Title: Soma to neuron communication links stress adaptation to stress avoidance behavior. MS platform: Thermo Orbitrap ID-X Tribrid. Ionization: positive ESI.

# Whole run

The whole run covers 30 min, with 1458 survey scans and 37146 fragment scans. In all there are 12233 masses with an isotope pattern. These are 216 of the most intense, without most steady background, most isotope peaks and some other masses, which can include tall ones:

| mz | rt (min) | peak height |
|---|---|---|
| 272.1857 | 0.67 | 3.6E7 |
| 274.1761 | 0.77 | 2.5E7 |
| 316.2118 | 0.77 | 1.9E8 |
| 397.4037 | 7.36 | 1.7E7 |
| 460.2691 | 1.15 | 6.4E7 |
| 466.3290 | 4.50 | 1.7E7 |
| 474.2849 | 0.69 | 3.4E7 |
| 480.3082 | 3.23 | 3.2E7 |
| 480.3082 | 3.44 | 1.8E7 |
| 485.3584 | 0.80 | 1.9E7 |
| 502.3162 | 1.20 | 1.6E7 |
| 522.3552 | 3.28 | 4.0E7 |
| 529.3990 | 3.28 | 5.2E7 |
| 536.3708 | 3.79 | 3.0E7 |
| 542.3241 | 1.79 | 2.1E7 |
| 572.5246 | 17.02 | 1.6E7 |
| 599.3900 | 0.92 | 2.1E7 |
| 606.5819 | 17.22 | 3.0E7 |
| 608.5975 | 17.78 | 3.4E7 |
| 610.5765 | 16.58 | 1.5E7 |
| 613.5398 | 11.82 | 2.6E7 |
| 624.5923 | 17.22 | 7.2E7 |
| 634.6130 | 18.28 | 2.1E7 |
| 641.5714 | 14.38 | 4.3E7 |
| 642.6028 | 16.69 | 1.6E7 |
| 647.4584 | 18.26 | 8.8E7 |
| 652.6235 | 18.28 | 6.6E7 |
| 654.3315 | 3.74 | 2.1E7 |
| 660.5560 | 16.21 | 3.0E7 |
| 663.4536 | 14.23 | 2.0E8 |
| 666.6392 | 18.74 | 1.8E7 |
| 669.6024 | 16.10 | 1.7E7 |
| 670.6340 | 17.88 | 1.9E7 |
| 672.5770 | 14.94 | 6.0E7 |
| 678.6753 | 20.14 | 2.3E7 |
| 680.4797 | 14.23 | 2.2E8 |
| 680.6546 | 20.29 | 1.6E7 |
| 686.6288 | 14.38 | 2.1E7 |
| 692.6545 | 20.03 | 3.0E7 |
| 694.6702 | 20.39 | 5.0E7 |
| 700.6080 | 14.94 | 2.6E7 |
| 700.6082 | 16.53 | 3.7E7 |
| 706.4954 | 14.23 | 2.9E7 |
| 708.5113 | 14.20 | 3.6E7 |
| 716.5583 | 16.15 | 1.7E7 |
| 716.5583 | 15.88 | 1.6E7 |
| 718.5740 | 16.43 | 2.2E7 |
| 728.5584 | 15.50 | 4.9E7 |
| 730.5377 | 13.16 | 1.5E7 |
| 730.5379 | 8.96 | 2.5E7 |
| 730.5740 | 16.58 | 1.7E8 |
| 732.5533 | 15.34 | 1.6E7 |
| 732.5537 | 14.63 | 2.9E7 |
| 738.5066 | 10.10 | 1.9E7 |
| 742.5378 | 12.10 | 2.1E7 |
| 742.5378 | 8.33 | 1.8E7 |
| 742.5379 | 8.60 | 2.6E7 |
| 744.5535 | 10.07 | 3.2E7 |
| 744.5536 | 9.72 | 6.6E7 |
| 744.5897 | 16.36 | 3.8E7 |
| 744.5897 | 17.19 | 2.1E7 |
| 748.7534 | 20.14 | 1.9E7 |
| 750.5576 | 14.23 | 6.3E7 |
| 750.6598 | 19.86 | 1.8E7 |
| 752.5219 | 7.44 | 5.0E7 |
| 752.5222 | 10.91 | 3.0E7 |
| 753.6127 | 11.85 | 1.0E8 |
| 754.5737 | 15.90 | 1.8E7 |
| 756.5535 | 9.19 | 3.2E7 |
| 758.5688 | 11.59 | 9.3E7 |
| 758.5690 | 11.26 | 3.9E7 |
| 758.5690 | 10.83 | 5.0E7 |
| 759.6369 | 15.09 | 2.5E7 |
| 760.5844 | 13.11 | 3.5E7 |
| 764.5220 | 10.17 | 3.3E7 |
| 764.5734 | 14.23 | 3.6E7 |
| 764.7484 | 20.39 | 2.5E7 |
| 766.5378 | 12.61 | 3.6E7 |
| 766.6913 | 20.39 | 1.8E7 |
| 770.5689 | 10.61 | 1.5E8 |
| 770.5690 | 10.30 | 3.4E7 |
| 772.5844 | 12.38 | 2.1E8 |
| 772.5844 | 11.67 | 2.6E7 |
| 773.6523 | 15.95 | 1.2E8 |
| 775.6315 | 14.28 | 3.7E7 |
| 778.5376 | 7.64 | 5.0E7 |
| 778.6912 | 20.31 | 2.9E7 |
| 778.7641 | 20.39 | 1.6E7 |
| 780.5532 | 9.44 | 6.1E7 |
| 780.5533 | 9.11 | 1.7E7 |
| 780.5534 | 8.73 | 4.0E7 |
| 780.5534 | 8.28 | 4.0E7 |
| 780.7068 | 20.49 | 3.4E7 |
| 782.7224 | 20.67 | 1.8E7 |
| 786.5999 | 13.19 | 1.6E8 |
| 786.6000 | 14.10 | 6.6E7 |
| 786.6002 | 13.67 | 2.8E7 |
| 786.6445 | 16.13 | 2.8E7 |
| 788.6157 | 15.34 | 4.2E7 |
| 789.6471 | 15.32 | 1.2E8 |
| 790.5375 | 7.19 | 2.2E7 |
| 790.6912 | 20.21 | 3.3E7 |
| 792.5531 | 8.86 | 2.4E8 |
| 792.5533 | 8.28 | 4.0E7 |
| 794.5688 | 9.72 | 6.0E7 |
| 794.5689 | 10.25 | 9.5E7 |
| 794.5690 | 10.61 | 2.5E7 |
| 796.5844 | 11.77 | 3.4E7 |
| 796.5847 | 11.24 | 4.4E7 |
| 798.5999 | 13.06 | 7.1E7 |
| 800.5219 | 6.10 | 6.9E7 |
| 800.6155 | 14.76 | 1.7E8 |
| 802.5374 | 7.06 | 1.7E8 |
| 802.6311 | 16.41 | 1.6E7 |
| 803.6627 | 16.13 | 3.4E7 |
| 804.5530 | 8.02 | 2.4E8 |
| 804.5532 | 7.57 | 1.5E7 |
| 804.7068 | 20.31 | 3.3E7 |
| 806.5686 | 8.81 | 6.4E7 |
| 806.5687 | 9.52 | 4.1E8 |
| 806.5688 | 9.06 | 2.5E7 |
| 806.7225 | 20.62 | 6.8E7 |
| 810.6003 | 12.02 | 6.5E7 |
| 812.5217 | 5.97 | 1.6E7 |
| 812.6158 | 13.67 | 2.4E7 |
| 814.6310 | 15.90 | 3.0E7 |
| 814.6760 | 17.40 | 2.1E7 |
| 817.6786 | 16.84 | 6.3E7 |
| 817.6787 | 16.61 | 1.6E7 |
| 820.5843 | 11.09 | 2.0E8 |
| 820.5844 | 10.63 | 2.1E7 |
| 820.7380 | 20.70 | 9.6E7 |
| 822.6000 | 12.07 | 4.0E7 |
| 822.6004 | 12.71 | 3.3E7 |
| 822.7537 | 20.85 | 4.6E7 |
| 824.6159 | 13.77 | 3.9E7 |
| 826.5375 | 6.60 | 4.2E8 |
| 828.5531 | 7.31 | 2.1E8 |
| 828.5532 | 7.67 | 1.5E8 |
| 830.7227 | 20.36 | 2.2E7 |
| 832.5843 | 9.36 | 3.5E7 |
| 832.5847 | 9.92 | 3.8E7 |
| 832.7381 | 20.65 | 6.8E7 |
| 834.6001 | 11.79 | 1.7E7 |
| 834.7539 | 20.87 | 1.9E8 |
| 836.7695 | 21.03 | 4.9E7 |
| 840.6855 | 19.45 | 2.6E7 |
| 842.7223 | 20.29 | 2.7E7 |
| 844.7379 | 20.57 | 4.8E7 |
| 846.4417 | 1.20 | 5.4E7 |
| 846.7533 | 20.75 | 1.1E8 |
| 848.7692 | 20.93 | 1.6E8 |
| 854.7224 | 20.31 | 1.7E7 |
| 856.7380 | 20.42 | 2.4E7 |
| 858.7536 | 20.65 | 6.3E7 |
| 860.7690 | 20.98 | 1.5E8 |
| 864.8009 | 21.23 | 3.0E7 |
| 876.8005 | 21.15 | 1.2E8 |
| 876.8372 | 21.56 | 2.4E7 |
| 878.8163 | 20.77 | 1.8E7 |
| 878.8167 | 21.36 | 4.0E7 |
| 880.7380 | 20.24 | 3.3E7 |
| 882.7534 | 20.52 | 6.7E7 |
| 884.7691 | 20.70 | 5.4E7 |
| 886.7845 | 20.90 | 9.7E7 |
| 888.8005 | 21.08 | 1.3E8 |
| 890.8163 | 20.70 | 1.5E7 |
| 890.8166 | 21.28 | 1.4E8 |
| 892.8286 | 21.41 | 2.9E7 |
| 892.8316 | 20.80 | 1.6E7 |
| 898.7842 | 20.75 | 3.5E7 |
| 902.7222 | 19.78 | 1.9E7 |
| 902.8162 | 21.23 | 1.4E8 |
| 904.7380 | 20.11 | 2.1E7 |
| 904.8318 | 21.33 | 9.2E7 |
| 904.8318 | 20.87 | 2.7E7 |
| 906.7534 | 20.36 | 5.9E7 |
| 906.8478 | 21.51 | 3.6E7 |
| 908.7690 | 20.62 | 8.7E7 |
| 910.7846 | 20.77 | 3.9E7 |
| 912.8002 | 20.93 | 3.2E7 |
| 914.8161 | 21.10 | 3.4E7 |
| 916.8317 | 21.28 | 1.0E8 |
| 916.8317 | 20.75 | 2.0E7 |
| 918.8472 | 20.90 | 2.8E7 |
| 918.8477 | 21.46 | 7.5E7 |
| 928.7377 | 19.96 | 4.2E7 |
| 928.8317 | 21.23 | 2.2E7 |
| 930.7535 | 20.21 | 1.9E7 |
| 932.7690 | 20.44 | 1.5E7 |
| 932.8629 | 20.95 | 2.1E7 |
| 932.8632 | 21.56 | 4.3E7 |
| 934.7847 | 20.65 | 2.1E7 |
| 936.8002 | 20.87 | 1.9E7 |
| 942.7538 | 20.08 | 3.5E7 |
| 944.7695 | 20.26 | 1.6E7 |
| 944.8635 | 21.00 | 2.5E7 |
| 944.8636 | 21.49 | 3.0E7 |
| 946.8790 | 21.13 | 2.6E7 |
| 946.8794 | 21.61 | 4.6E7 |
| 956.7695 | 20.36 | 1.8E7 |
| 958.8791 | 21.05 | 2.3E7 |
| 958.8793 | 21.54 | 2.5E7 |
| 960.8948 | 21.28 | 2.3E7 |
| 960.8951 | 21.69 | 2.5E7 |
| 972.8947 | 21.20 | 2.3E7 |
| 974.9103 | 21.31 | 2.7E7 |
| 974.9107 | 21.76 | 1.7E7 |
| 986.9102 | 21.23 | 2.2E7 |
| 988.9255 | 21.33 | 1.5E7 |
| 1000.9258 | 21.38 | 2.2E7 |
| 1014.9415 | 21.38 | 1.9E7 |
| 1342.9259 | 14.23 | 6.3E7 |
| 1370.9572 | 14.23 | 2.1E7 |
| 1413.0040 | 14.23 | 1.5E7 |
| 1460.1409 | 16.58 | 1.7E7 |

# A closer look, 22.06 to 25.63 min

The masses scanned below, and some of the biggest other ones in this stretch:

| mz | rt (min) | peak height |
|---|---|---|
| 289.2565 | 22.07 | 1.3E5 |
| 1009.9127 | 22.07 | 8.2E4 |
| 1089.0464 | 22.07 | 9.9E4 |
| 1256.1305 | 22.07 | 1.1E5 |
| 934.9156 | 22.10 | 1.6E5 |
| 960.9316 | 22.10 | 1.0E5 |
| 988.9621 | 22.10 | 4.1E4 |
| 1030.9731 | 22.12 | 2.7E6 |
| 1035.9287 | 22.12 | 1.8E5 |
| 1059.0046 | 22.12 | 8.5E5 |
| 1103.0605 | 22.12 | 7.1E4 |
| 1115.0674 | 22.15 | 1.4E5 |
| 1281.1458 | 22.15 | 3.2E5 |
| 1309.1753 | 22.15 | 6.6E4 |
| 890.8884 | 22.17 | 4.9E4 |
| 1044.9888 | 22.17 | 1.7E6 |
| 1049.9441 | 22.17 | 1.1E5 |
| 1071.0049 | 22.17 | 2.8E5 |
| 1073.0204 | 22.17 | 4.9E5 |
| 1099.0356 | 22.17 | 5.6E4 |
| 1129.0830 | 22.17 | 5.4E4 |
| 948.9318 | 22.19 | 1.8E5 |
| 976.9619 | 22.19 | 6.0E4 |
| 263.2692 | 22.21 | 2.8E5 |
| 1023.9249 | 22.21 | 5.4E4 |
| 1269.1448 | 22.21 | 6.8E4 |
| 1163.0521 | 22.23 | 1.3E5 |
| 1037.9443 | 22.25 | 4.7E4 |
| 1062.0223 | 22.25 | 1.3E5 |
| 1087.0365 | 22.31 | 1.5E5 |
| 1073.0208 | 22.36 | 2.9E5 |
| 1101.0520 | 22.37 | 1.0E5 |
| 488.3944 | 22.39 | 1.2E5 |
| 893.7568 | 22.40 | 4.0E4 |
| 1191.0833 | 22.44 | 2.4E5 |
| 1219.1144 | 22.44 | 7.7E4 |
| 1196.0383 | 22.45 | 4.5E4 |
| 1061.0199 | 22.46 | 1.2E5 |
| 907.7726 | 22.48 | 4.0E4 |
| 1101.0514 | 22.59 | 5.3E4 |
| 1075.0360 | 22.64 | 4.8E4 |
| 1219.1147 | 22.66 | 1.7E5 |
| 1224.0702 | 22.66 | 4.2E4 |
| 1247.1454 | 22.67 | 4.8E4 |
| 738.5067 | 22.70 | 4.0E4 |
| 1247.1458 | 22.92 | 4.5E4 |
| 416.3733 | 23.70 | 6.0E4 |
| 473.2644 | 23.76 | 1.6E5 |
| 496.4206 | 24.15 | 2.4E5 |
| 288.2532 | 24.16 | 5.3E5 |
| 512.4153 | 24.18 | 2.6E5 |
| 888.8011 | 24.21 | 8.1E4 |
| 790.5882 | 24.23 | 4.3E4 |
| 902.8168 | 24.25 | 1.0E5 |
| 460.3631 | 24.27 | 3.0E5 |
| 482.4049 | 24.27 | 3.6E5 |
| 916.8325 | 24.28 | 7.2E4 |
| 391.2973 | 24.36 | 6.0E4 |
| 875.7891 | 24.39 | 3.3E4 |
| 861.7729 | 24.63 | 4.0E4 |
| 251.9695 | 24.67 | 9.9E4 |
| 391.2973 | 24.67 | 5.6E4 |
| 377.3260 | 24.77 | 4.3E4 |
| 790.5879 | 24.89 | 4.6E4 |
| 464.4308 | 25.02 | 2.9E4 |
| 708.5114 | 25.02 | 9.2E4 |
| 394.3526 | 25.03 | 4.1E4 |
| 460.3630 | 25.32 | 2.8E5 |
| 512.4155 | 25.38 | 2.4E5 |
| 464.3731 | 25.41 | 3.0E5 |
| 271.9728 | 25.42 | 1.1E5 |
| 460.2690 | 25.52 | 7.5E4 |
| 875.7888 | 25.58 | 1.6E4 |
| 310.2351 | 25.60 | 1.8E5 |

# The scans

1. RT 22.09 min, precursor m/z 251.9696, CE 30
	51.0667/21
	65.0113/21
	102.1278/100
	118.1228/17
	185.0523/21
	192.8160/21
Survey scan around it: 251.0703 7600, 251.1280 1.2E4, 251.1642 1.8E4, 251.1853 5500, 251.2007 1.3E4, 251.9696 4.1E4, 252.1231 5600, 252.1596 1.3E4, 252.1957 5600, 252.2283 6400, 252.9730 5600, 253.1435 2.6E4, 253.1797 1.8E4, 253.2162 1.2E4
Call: Formula: undetermined. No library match. The spectrum may be mixed.

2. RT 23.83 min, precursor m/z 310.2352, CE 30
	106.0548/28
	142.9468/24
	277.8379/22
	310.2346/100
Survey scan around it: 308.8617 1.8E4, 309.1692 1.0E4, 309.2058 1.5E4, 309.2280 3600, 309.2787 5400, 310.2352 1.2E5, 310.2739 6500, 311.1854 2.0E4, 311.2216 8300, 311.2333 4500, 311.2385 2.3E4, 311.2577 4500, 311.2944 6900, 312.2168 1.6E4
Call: Ion formula C16H33NNaO3+; adduct and structure open. Another ion of the same compound would help confirm this.

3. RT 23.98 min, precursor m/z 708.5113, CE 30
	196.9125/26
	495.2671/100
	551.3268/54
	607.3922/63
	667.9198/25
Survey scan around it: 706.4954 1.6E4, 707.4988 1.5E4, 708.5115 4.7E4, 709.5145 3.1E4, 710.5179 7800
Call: Tentative composition C49H67NNaO+.

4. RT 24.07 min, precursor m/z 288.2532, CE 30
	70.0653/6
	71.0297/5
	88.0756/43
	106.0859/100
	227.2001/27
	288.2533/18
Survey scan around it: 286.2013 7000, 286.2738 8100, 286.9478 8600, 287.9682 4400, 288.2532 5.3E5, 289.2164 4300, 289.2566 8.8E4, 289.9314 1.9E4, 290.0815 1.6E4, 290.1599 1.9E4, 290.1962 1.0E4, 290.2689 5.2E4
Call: Lauryl diethanolamide, CCCCCCCCCCCC(=O)N(CCO)CCO or a close isomer (C16H33NO3, [M+H]+). Class: Fatty Acyls.
Peaks: 288.2533: precursor; 227.2001: C14H27O2+; 106.0859: C4H12NO2+; 88.0756: C4H10NO+; 70.0653: C4H8N+
Candidates for C16H33NO3 [M+H]+, with the chance of each: Lauryl diethanolamide, CCCCCCCCCCCC(=O)N(CCO)CCO: 16%; none of these: 84%

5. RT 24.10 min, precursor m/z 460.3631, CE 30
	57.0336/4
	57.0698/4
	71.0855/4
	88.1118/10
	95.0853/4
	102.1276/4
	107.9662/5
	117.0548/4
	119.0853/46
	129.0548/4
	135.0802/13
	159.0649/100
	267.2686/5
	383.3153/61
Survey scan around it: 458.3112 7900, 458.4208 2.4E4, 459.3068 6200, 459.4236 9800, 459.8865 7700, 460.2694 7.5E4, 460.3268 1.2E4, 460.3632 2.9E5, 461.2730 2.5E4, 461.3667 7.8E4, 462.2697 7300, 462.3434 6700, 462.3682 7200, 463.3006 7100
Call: Ion formula C25H50NO6+; adduct and structure open. Class: Glycerolipids.
Peaks: 383.3153: C23H43O4+; 267.2686: C18H35O+; 159.0649: C7H11O4+; 135.0802: C9H11O+; 119.0853: C9H11+; 117.0548: C5H9O3+

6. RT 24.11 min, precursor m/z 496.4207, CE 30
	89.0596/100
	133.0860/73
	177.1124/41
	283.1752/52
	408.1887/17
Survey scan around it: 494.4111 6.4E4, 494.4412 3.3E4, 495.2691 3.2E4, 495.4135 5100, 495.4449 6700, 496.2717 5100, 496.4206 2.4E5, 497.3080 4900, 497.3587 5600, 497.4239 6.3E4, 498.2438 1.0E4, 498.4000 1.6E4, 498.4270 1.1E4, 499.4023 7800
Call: Ion C26H58NO7+, likely [M+NH4]+ of C26H54O7; structure open. Class: Organooxygen compounds.
Peaks: 283.1752: C12H27O7+

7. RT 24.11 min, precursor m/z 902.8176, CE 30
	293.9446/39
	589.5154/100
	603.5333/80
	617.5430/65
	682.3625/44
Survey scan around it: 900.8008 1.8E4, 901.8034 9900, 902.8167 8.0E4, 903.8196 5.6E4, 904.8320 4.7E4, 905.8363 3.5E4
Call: [M+NH4]+ of TG 54:3, C57H104O6 (rule-based lipid annotation).
Peaks: 603.5333: C39H71O4+

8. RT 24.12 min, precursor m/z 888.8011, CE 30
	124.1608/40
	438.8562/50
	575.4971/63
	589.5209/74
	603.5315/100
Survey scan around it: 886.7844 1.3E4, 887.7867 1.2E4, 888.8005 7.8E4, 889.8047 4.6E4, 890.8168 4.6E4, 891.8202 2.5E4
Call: triacylglycerol; TG 53:3; C56H102O6; [M+NH4]+.

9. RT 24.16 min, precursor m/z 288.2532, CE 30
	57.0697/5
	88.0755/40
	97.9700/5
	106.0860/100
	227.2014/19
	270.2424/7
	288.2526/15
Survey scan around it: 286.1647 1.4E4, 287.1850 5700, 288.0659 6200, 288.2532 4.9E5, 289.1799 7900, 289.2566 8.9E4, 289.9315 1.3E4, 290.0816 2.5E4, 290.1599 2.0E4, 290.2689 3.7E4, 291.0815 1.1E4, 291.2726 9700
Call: Lauryl diethanolamide, CCCCCCCCCCCC(=O)N(CCO)CCO or a close isomer (C16H33NO3, [M+H]+). Class: Fatty Acyls.
Peaks: 288.2526: precursor; 270.2424: C16H32NO2+; 106.0860: C4H12NO2+; 88.0755: C4H10NO+; 57.0697: C4H9+
Candidates for C16H33NO3 [M+H]+, with the chance of each: Lauryl diethanolamide, CCCCCCCCCCCC(=O)N(CCO)CCO: 16%; none of these: 84%

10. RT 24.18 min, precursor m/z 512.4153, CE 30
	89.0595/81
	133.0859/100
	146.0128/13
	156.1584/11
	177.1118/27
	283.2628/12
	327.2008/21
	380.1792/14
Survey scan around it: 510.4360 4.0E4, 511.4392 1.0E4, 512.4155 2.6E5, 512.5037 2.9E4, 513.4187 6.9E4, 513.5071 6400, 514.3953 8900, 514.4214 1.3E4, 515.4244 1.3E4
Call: Ion C26H58NO8+, likely [M+NH4]+ of C26H54O8; structure open. Class: Organooxygen compounds.
Peaks: 327.2008: C14H31O8+; 177.1118: C8H17O4+; 133.0859: C6H13O3+; 89.0595: C4H9O2+

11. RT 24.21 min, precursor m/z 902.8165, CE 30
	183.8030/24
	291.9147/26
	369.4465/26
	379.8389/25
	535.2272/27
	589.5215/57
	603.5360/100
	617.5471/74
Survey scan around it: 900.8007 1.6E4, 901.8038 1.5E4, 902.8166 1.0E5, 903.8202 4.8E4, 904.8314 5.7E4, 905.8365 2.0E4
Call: triacylglycerol; TG 54:3; C57H104O6; [M+NH4]+.

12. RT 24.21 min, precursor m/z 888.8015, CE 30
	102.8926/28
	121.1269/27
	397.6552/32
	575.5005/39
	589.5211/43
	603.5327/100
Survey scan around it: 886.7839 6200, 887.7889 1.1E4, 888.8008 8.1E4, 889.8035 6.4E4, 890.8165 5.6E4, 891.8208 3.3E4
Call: Level 3: TG 53:3 | C56H102O6 | [M+NH4]+.
Peaks: 603.5327: C39H71O4+; 575.5005: C37H67O4+

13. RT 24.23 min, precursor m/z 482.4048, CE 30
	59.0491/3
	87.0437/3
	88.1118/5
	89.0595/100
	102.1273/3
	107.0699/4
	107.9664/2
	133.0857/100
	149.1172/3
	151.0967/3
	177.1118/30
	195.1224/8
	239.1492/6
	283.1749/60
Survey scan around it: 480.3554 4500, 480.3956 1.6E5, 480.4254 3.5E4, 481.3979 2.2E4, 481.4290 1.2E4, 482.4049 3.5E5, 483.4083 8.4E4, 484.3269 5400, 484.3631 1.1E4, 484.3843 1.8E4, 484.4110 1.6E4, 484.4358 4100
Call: Ion C25H56NO7+, likely [M+NH4]+ of C25H52O7; structure open. Class: Organooxygen compounds.
Peaks: 283.1749: C12H27O7+; 239.1492: C10H23O6+; 195.1224: C8H19O5+
Candidates for C25H52O7 [M+NH4]+, with the chance of each: CCCCCCCCCCCCCOCCOCCOCCOCCOCCOCCO: 28%; CCCCCCCCCCCC(C)OCCOCCOCCOCCOCCOCCO (in silico): 6%; none of these: 66%

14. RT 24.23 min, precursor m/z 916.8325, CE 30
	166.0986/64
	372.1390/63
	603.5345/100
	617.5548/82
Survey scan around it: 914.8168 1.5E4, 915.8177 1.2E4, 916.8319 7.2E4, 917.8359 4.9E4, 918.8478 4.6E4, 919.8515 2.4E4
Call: Ion C58H110NO6+, likely [M+NH4]+ of C58H106O6; structure open. Class: Glycerolipids.
Peaks: 603.5345: C39H71O4+; 166.0986: C10H14O2+•

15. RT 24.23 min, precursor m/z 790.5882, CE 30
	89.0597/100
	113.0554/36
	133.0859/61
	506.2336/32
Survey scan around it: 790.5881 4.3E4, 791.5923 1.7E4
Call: Tentative composition C39H84NO14+. The call may need more than this one scan.
Peaks: 133.0859: C6H13O3+; 89.0597: C4H9O2+
Candidates for C39H80O14 [M+NH4]+, with the chance of each: CCCCCCCCCCCCCOCCOCCOCCOCCOCCOCCOCCOCCOCCOCCOCCOCCOCCO: 17%; CC(C)CCCCCCCCCCOCCOCCOCCOCCOCCOCCOCCOCCOCCOCCOCCOCCOCCO: 3%; none of these: 80%

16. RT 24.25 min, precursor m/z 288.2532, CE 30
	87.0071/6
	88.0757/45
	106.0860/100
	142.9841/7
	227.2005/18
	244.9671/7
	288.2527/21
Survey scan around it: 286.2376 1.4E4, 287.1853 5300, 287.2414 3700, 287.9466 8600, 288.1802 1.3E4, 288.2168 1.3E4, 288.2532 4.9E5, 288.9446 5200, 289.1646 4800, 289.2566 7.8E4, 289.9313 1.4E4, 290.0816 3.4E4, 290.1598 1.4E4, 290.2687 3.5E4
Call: Lauryl diethanolamide, CCCCCCCCCCCC(=O)N(CCO)CCO or a close isomer (C16H33NO3, [M+H]+). Class: Fatty Acyls.
Peaks: 288.2527: precursor; 227.2005: C14H27O2+; 106.0860: C4H12NO2+; 88.0757: C4H10NO+; 87.0071: C3H3O3+
Candidates for C16H33NO3 [M+H]+, with the chance of each: Lauryl diethanolamide, CCCCCCCCCCCC(=O)N(CCO)CCO: 16%; none of these: 84%

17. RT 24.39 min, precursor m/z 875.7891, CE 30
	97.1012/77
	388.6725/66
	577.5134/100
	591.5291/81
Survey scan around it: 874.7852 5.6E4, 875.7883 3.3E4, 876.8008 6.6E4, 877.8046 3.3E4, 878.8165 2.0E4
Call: Ion formula C55H104NO6+; adduct and structure open. The selected precursor is its M+1 isotope peak.

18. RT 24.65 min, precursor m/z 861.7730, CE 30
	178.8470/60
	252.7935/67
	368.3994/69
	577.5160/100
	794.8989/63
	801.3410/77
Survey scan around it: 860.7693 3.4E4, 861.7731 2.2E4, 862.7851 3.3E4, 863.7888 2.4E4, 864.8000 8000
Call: Tentative composition C54H102NO6+. The selected precursor is its M+1 isotope peak.

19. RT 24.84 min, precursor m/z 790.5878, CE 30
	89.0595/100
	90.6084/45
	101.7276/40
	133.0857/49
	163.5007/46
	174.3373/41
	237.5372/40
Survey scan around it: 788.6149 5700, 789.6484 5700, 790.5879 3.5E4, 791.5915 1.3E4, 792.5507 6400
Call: Tentative composition C39H84NO14+. Some main peaks are unassigned, so the spectrum may be mixed.

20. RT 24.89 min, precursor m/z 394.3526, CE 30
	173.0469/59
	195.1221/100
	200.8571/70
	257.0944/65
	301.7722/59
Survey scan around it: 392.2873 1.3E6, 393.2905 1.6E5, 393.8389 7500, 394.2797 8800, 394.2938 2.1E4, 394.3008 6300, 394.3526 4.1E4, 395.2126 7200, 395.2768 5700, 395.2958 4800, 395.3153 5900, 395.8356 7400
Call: Tentative composition C21H48NO5+. A better scan would help confirm this. Some main peaks are unassigned, so the spectrum may be mixed. The spectrum may be mixed.

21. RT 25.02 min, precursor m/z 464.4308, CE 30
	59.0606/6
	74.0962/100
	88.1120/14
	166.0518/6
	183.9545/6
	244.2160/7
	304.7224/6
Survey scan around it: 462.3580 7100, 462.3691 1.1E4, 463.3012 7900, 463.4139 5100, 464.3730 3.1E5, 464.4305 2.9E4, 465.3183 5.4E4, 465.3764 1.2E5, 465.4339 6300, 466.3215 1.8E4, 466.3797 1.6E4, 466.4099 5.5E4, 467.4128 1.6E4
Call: Low-mass fragments fit 88.1120 C5H14N+, 74.0962 C4H12N+, 59.0606 C2H7N2+. Formula: undetermined. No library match. The spectrum may be mixed.

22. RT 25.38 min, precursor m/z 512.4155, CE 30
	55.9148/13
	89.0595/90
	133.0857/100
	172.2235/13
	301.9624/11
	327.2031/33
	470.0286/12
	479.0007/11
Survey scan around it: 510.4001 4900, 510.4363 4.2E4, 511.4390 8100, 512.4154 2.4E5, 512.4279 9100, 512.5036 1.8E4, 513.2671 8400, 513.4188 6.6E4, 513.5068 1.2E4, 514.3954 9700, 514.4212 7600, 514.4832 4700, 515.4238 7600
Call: Low-mass fragments fit 133.0857 C6H13O3+, 89.0595 C4H9O2+. Formula: undetermined. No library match.

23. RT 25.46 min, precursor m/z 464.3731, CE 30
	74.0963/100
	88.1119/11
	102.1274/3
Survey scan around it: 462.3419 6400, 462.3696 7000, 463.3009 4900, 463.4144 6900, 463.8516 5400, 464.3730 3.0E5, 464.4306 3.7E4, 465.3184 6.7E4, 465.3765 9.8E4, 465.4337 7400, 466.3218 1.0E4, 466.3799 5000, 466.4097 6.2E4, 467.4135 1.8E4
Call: Tentative composition C28H50NO4+.
Peaks: 88.1119: C5H14N+; 74.0963: C4H12N+

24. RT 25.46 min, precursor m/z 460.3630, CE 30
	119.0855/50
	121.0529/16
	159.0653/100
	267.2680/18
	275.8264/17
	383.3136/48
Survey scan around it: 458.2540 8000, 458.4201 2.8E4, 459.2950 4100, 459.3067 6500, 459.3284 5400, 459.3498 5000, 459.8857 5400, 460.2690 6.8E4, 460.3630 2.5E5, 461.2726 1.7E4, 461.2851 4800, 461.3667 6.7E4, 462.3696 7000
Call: Tentative composition C25H50NO6+.
Peaks: 267.2680: C18H35O+; 159.0653: C7H11O4+; 119.0855: C9H11+

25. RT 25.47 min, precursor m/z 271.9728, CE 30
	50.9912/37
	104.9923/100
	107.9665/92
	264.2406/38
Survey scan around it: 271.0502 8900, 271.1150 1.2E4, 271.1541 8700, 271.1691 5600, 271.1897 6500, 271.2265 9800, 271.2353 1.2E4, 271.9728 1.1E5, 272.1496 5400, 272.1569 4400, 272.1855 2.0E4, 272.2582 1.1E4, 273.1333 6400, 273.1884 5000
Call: Probably not a sample metabolite as such: salt cluster ion, C4H6NO7Na4+. A better scan would help confirm this.

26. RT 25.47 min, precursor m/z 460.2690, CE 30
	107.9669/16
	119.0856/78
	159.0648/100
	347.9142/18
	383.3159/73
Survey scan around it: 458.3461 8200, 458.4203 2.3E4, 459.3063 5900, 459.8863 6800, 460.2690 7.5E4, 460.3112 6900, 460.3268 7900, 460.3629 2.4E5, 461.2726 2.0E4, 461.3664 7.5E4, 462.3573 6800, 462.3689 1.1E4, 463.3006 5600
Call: Low-mass fragments fit 159.0648 C7H11O4+, 119.0856 C9H11+. Formula: undetermined. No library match. The spectrum may be mixed.

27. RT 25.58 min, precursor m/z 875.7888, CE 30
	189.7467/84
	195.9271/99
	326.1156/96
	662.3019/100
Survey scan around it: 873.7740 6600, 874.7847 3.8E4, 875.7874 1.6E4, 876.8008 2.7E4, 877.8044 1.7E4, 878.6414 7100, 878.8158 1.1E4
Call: Ion formula C55H104NO6+; adduct and structure open. The selected precursor is its M+1 isotope peak.

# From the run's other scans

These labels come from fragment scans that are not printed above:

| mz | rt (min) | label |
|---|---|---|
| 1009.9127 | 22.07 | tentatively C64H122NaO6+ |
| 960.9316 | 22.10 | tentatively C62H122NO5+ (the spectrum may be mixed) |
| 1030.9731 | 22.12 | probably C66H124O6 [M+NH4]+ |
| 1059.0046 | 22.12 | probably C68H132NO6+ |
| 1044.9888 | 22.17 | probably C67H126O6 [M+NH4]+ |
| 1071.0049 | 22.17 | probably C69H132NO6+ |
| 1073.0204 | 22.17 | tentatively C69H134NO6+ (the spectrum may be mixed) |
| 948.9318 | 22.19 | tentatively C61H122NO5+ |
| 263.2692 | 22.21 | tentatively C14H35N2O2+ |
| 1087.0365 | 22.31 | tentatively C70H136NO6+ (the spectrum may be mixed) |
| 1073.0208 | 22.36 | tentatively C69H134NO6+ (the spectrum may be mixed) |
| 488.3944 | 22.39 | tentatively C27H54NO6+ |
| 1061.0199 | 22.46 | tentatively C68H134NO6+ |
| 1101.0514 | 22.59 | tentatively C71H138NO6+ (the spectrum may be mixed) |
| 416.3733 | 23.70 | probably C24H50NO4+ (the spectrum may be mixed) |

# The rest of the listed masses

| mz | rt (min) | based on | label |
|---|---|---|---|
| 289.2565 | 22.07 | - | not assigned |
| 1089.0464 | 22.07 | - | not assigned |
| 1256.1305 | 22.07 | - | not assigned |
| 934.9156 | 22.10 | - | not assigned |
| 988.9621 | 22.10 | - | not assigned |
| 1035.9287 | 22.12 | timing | probably [M+Na]+ of the molecule that gives 1030.9731 (C66H124O6) |
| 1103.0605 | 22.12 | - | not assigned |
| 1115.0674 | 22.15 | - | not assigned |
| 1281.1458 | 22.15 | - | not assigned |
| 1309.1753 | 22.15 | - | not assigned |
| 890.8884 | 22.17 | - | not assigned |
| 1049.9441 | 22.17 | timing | probably [M+Na]+ of the molecule that gives 1044.9888 (C67H126O6) |
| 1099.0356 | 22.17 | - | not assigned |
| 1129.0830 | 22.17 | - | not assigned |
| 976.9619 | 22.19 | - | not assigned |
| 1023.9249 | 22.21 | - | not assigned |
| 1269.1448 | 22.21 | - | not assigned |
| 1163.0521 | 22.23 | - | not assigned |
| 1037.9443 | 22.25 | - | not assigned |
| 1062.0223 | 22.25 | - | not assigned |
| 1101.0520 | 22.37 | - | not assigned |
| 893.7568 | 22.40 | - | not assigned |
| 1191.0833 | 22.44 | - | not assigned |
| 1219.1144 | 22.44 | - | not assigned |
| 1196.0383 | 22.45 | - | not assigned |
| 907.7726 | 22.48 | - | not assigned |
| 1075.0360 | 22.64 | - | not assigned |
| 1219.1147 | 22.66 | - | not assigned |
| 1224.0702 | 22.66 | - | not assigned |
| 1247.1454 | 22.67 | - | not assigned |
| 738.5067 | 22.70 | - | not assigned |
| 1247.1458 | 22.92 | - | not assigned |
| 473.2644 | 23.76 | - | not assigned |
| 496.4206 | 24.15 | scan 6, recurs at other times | probably C26H54O7 [M+NH4]+ (perhaps background, or a peak's tail) |
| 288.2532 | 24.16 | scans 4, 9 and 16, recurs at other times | Lauryl diethanolamide or an isomer, C16H33NO3 [M+H]+, usually a lab contaminant (perhaps background, or a peak's tail) |
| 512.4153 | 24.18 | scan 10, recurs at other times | probably C26H54O8 [M+NH4]+ (perhaps background, or a peak's tail) |
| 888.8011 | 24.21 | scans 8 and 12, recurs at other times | TG 53:3, C56H102O6 [M+NH4]+ (perhaps background, or a peak's tail) |
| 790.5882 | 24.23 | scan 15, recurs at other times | tentatively C39H84NO14+ (perhaps background, or a peak's tail) |
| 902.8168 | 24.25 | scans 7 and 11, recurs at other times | TG 54:3, C57H104O6 [M+NH4]+ (perhaps background, or a peak's tail) |
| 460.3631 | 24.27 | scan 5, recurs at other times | C25H50NO6+ (perhaps background, or a peak's tail) |
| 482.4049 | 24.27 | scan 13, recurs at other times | probably C25H52O7 [M+NH4]+ (perhaps background, or a peak's tail) |
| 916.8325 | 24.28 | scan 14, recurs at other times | probably C58H106O6 [M+NH4]+ (perhaps background, or a peak's tail) |
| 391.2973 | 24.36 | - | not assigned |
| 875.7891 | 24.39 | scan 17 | perhaps an isotope peak of C55H104NO6+ |
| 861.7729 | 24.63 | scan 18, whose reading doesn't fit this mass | not assigned |
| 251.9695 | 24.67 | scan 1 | not assigned |
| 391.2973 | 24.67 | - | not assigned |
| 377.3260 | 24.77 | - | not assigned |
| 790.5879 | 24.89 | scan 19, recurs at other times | tentatively C39H84NO14+ (the spectrum may be mixed) (perhaps background, or a peak's tail) |
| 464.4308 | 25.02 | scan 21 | not assigned |
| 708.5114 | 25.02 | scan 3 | tentatively C49H67NNaO+ |
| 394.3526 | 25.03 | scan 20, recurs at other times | tentatively C21H48NO5+ (the spectrum may be mixed) (perhaps background, or a peak's tail) |
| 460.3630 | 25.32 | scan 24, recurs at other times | tentatively C25H50NO6+ (perhaps background, or a peak's tail) |
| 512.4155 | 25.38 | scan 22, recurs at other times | not assigned (perhaps background, or a peak's tail) |
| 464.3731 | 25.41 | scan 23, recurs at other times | tentatively C28H50NO4+ (perhaps background, or a peak's tail) |
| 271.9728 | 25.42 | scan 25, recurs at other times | probably a salt cluster ion (perhaps background, or a peak's tail) |
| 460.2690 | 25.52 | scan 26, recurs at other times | not assigned (perhaps background, or a peak's tail) |
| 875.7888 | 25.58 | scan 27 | perhaps an isotope peak of C55H104NO6+ |
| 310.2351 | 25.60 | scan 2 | probably C16H33NNaO3+ |

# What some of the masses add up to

- At 22.12 min, 2 masses probably come from one molecule, C66H124O6: 1030.9731 [M+NH4]+ and 1035.9287 [M+Na]+.
- At 22.17 min, 2 masses probably come from one molecule, C67H126O6: 1044.9888 [M+NH4]+ and 1049.9441 [M+Na]+.